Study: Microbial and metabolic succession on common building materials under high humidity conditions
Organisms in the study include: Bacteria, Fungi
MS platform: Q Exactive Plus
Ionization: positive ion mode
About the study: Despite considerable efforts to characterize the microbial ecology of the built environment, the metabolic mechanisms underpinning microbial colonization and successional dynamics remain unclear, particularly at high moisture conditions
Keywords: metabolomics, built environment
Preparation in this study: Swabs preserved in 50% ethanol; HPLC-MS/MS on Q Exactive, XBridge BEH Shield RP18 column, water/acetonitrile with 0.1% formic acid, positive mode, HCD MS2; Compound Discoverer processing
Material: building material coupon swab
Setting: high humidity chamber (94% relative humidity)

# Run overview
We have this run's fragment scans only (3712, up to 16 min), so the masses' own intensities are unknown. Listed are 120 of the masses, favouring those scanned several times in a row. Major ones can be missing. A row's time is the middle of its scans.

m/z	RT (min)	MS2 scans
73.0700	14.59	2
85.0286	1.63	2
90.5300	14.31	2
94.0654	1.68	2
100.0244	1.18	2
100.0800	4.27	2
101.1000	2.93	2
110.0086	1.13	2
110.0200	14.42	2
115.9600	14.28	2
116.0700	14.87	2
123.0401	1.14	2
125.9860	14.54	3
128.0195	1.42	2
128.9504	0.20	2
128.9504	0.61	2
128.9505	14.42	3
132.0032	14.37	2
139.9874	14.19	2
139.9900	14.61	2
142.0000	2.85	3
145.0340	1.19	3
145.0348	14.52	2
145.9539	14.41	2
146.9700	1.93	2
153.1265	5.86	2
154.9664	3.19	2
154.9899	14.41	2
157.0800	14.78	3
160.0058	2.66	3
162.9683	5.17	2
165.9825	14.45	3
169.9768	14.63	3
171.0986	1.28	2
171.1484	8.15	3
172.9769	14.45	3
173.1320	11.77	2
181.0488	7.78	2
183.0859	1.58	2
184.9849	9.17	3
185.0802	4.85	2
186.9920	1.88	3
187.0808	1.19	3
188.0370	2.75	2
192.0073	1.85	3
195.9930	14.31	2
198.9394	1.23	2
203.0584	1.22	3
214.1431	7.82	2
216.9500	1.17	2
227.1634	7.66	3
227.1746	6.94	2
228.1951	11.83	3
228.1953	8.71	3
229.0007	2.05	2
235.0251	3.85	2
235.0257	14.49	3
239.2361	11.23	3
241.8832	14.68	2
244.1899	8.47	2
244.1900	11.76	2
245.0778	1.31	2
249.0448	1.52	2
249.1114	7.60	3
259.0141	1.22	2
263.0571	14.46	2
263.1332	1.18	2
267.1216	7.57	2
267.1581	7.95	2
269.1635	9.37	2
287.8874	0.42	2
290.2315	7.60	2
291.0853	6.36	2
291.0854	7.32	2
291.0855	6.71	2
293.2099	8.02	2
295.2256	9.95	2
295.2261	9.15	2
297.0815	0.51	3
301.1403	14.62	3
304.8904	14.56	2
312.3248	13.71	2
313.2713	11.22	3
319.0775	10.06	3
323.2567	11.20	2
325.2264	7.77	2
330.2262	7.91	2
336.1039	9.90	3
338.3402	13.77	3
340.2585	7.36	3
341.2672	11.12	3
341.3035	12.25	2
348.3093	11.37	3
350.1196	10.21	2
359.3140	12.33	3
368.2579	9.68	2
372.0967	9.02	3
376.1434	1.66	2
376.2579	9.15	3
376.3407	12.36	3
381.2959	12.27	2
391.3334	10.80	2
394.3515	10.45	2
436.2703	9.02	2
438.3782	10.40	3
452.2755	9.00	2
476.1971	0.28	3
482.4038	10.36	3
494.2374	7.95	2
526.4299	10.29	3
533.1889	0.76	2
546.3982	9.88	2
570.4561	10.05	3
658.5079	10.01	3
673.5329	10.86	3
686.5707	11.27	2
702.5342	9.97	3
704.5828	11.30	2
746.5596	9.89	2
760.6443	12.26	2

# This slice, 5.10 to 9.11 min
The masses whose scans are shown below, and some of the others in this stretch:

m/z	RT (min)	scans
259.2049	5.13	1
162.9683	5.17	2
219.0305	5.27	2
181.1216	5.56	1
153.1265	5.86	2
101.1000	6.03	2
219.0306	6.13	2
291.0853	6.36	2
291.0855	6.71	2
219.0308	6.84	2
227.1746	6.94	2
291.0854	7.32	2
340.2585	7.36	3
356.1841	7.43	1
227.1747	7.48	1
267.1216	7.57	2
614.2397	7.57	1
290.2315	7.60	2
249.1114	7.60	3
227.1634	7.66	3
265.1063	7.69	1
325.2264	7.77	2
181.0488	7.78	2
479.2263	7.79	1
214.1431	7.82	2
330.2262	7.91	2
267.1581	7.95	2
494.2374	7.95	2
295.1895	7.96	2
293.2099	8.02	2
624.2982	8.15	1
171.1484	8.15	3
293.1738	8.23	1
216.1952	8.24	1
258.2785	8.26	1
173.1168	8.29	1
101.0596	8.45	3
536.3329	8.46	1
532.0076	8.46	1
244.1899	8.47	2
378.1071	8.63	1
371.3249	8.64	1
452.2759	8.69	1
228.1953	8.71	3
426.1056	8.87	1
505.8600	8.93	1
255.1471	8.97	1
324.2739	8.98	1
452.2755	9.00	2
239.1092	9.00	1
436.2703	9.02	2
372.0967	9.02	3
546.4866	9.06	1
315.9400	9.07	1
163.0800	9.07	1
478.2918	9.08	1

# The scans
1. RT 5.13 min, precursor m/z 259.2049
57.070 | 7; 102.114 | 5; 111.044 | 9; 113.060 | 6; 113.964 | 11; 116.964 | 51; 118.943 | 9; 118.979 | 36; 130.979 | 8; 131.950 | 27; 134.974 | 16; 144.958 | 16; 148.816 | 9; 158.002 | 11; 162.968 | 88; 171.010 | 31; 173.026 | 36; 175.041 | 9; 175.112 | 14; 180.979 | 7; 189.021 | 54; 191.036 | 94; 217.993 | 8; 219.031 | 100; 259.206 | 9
Small ions: 57.070 C4H9+.

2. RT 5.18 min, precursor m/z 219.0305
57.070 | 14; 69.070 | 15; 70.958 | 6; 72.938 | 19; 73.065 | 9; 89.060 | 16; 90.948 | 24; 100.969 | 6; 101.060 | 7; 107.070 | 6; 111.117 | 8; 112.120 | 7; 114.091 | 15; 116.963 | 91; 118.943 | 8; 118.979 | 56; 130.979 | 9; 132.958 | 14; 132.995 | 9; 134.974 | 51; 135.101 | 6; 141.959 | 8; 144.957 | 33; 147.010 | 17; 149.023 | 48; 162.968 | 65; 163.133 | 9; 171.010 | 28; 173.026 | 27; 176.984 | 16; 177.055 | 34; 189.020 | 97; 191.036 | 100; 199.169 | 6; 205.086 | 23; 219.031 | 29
Probably not a sample metabolite as such: iron adduct ion, FeC7H15O4+. Confidence 0.94.

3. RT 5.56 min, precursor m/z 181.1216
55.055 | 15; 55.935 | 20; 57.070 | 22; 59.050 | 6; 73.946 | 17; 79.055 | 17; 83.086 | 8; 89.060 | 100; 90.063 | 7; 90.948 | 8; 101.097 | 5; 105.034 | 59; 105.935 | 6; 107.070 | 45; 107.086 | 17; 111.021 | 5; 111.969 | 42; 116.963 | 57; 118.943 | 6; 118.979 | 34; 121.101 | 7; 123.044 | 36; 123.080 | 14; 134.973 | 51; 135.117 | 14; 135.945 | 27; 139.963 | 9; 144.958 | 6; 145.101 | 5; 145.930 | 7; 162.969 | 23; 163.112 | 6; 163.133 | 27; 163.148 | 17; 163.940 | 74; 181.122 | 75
Ion C11H17O2+, likely [M+H]+ of C11H16O2; structure open. Some main peaks are unassigned, so the spectrum may be mixed.

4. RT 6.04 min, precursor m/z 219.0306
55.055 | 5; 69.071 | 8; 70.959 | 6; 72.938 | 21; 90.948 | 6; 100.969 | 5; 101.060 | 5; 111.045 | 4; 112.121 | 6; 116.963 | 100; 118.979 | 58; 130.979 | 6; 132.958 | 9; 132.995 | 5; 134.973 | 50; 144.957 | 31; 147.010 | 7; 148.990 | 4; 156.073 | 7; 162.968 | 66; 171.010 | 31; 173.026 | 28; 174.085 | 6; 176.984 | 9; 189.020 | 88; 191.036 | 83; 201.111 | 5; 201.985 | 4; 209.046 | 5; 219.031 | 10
Probably not a sample metabolite as such: iron adduct ion, FeC7H15O4+. Confidence 0.94.

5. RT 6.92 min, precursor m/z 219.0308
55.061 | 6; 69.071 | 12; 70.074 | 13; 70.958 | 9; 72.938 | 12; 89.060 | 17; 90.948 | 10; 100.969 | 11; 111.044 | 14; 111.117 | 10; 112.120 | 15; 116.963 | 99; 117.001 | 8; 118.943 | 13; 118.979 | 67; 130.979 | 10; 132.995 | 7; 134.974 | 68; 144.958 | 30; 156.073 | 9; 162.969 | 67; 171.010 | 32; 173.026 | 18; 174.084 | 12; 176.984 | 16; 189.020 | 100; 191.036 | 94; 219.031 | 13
Probably not a sample metabolite as such: iron adduct ion, FeC7H15O4+. Confidence 0.94.

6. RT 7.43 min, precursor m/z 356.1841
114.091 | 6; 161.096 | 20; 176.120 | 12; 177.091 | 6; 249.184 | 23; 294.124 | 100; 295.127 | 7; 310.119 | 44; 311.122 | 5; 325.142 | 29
The ion is C21H26NO4+. Confidence 1.00. Likely class: Aporphines.
Fragment ions:
- 114.091 C6H12NO+
- 161.096 C11H13O+ (C10H13NO3 lost)
- 176.120 C12H16O+•
- 177.091 C11H13O2+ (C10H13NO2 lost)
- 294.124 C19H18O3+•
- 310.119 C19H18O4+•
- 325.142 C20H21O4+ (CH5N lost)

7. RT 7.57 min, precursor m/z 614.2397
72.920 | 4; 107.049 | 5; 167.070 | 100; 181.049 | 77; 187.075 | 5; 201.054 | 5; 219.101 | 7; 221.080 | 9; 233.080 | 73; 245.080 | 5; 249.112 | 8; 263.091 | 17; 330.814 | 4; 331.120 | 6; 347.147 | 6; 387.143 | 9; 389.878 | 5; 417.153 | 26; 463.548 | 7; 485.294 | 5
Ion C28H40NO14+, likely [M+NH4]+ of C28H36O14; structure open. Confidence 0.97. Likely class: Lignan glycosides.
Fragment ions:
- 107.049 C7H7O+
- 167.070 C9H11O3+
- 181.049 C9H9O4+
- 187.075 C12H11O2+
- 201.054 C12H9O3+
- 219.101 C13H15O3+
- 221.080 C12H13O4+
- 233.080 C13H13O4+
- 245.080 C14H13O4+
- 249.112 C14H17O4+
- 263.091 C14H15O5+
- 347.147 C19H23O6+
- 387.143 C21H23O7+
- 417.153 C22H25O8+ (C6H15NO6 lost)

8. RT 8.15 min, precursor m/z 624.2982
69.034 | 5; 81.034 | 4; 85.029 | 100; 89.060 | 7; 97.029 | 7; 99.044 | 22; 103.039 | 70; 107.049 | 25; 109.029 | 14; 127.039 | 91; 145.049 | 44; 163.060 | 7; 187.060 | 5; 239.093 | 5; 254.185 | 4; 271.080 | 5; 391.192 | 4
Ion C31H46NO12+, likely [M+NH4]+ of C31H42O12; structure open. Confidence 0.94. Likely class: Saccharolipids.
Fragment ions:
- 69.034 C4H5O+
- 81.034 C5H5O+
- 85.029 C4H5O2+
- 89.060 C4H9O2+
- 97.029 C5H5O2+
- 99.044 C5H7O2+
- 103.039 C4H7O3+
- 107.049 C7H7O+
- 109.029 C6H5O2+
- 127.039 C6H7O3+
- 145.049 C6H9O4+
- 163.060 C6H11O5+
- 187.060 C8H11O5+
- 271.080 C12H15O7+
Structure candidates for C31H42O12 [M+NH4]+, most likely first:
- CC(O)(CC(=O)O)CC(=O)OCC1OC(OC(CCCCc2ccc(O)cc2)CCc2ccc(O)cc2)C(O)C(O)C1O (in silico) 0.15
- none of these 0.85

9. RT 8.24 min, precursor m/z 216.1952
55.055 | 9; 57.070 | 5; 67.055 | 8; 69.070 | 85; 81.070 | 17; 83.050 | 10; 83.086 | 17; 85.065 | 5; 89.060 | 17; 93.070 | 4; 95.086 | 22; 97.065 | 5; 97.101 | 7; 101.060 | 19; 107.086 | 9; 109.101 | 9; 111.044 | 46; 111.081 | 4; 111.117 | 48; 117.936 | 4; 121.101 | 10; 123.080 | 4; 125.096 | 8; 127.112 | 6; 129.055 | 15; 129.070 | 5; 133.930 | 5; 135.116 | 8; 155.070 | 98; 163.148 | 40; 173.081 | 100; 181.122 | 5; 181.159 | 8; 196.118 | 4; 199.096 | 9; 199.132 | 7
Ion C12H26NO2+, likely [M+NH4]+ of C12H22O2; structure open. Confidence 0.93.
Fragment ions:
- 55.055 C4H7+ (C8H19NO2 lost)
- 57.070 C4H9+ (C8H17NO2 lost)
- 67.055 C5H7+
- 69.070 C5H9+ (C7H17NO2 lost)
- 81.070 C6H9+
- 83.050 C5H7O+
- 83.086 C6H11+ (C6H15NO2 lost)
- 85.065 C5H9O+ (C7H17NO lost)
- 93.070 C7H9+
- 95.086 C7H11+
- 97.065 C6H9O+
- 97.101 C7H13+ (C5H13NO2 lost)
- 101.060 C5H9O2+ (C7H17N lost)
- 107.086 C8H11+
- 109.101 C8H13+
- 111.081 C7H11O+
- 111.117 C8H15+ (C4H11NO2 lost)
- 121.101 C9H13+
- 127.112 C8H15O+ (C4H11NO lost)
- 135.116 C10H15+
- 163.148 C12H19+ (2 H2O + NH3 lost)
- 181.159 C12H21O+ (H2O + NH3 lost)
Structure candidates for C12H22O2 [M+NH4]+, most likely first:
- gamma-Dodecalactone, CCCCCCCCC1CCC(=O)O1 0.06
- 5-heptyl-3-methyloxolan-2-one, CCCCCCCC1CC(C)C(=O)O1 0.05
- 10-Methylundecan-4-olide, CC(C)CCCCCC1CCC(=O)O1 0.03
- none of these 0.86

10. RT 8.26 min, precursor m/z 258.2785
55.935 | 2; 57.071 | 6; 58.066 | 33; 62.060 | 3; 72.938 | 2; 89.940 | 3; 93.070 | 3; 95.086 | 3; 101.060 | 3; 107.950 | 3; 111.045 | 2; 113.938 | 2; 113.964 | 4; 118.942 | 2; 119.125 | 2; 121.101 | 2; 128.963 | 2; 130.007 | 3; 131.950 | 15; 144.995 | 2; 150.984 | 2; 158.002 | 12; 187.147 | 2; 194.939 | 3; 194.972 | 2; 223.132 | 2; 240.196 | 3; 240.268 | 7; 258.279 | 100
The ion is C16H36NO+. Confidence 0.93.
Fragment ions:
- 57.071 C4H9+
- 58.066 C3H8N+
- 62.060 C2H8NO+ (C14H28 lost)
- 95.086 C7H11+
- 240.268 C16H34N+ (H2O lost)
- 258.279 C16H36NO+ precursor

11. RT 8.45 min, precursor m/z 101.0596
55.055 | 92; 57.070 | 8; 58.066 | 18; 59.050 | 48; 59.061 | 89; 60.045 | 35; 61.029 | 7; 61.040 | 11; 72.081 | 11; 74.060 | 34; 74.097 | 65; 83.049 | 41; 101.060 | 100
Likely 5-valerolactone, O=C1CCCCO1 or a close isomer (C5H8O2, [M+H]+).

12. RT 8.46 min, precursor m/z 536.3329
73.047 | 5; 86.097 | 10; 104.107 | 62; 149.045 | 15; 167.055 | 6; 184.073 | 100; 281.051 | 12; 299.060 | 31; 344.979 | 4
Small ions: 104.107 C5H14NO+, 86.097 C5H12N+.

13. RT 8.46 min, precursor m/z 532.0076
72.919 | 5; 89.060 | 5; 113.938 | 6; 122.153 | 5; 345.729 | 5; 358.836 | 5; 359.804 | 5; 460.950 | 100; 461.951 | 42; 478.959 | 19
Likely inorganic or metal-containing ion. Confidence 0.80.

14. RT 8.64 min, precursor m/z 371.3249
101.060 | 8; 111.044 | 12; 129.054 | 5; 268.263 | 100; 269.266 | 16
The ion is C21H43N2O3+. Confidence 1.00.
Fragment ions:
- 101.060 C5H9O2+
- 111.044 C6H7O2+
- 129.054 C6H9O3+
- 268.263 C17H34NO+ (C4H9NO2 lost)

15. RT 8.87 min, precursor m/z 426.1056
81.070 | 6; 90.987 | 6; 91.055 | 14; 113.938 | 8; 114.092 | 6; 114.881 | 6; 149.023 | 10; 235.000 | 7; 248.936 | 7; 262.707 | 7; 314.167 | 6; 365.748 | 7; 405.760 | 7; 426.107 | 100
Tentative composition C23H25BrNO2+. This scan alone may not settle the call.

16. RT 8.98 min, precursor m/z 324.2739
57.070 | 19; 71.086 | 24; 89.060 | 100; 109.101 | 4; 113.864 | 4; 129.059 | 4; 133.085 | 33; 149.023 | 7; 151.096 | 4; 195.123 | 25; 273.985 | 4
[M+NH4]+ of C16H34O5; best candidate, uncertain: CCCCCCCCOCCOCCOCCOCCO. Confidence 0.61. Likely class: Organooxygen compounds.
Fragment ions:
- 57.070 C4H9+
- 71.086 C5H11+
- 89.060 C4H9O2+
- 109.101 C8H13+
- 133.085 C6H13O3+
- 151.096 C6H15O4+ (C10H23NO lost)
- 195.123 C8H19O5+ (C8H19N lost)
Structure candidates for C16H34O5 [M+NH4]+, most likely first:
- CCCCCCCCOCCOCCOCCOCCO 0.61
- none of these 0.39

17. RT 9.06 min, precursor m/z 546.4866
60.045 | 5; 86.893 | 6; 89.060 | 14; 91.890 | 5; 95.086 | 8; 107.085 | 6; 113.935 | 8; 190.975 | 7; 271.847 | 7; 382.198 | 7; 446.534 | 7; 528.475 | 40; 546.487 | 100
Tentative composition C35H64NO3+. Confidence 0.69.
Fragment ions:
- 60.045 C2H6NO+
- 95.086 C7H11+
- 107.085 C8H11+
- 528.475 C35H62NO2+ (H2O lost)
- 546.487 C35H64NO3+ precursor

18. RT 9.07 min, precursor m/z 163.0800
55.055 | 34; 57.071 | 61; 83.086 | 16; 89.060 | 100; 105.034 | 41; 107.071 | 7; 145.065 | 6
Small ions: 89.060 C4H9O2+, 83.086 C6H11+, 57.071 C4H9+, 55.055 C4H7+.

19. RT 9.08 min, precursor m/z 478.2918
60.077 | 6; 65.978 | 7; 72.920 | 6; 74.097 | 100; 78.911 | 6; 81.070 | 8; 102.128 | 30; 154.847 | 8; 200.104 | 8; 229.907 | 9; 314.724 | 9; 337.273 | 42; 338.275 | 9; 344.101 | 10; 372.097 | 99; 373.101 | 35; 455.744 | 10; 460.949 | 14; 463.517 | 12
Level 3: LPE 18:2 | C23H44NO7P | [M+H]+.
Fragment ions:
- 74.097 C4H12N+
- 81.070 C6H9+
- 102.128 C6H16N+
- 200.104 C6H19NO4P+
- 337.273 C21H37O3+ (C2H8NO4P lost)

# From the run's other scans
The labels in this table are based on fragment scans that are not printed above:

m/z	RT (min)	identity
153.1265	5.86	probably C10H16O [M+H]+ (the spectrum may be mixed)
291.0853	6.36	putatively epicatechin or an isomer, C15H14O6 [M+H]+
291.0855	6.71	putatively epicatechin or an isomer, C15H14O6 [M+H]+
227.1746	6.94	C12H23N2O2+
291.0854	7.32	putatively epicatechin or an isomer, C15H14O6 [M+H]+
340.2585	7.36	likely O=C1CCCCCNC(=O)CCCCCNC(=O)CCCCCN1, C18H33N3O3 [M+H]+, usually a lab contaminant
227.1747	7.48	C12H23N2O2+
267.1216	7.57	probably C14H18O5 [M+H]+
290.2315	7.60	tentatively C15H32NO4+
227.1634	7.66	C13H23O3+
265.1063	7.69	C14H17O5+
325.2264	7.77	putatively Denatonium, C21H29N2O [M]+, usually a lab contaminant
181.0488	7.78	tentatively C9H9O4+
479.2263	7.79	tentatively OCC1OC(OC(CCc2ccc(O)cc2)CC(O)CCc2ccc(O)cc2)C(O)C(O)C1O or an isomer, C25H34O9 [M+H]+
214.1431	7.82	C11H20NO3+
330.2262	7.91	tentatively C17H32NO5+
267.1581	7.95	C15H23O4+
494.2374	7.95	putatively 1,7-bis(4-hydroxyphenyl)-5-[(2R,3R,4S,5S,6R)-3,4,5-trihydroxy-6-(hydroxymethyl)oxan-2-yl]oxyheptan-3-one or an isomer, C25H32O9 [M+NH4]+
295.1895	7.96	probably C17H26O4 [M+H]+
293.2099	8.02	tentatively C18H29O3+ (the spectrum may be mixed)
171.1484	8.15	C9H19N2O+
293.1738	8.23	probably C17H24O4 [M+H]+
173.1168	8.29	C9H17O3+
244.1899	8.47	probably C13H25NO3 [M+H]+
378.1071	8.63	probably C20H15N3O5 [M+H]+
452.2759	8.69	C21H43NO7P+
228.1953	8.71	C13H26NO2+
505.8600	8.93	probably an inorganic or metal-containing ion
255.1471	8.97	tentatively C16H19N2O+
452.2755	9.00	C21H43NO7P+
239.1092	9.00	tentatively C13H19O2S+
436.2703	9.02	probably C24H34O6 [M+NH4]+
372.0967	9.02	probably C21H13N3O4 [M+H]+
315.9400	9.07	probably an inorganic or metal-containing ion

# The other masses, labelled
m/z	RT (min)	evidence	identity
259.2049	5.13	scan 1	not assigned
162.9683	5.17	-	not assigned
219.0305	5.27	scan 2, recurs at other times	probably an iron adduct ion (perhaps background, or a peak's tail)
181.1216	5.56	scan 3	probably C11H16O2 [M+H]+ (the spectrum may be mixed)
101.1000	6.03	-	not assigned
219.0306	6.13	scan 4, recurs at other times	probably an iron adduct ion (perhaps background, or a peak's tail)
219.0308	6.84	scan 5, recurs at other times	probably an iron adduct ion (perhaps background, or a peak's tail)
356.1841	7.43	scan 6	C21H26NO4+
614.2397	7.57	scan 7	probably C28H36O14 [M+NH4]+
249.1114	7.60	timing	probably [M+H-H2O]+ of the molecule that gives 267.1216 (C14H18O5)
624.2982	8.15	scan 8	probably C31H42O12 [M+NH4]+
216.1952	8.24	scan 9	probably C12H22O2 [M+NH4]+
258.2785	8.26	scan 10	C16H36NO+
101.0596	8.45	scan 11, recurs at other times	likely 5-valerolactone or an isomer, C5H8O2 [M+H]+ (perhaps background, or a peak's tail)
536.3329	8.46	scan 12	not assigned
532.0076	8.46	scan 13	probably an inorganic or metal-containing ion
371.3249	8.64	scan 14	C21H43N2O3+
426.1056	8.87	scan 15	tentatively C23H25BrNO2+
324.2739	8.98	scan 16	tentatively CCCCCCCCOCCOCCOCCOCCO, C16H34O5 [M+NH4]+, usually a lab contaminant
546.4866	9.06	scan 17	tentatively C35H64NO3+
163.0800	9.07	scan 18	not assigned
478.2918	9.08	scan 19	LPE 18:2, C23H44NO7P [M+H]+

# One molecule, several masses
- At 7.57 min, 2 masses probably come from one molecule, C14H18O5: 267.1216 [M+H]+ and 249.1114 [M+H-H2O]+.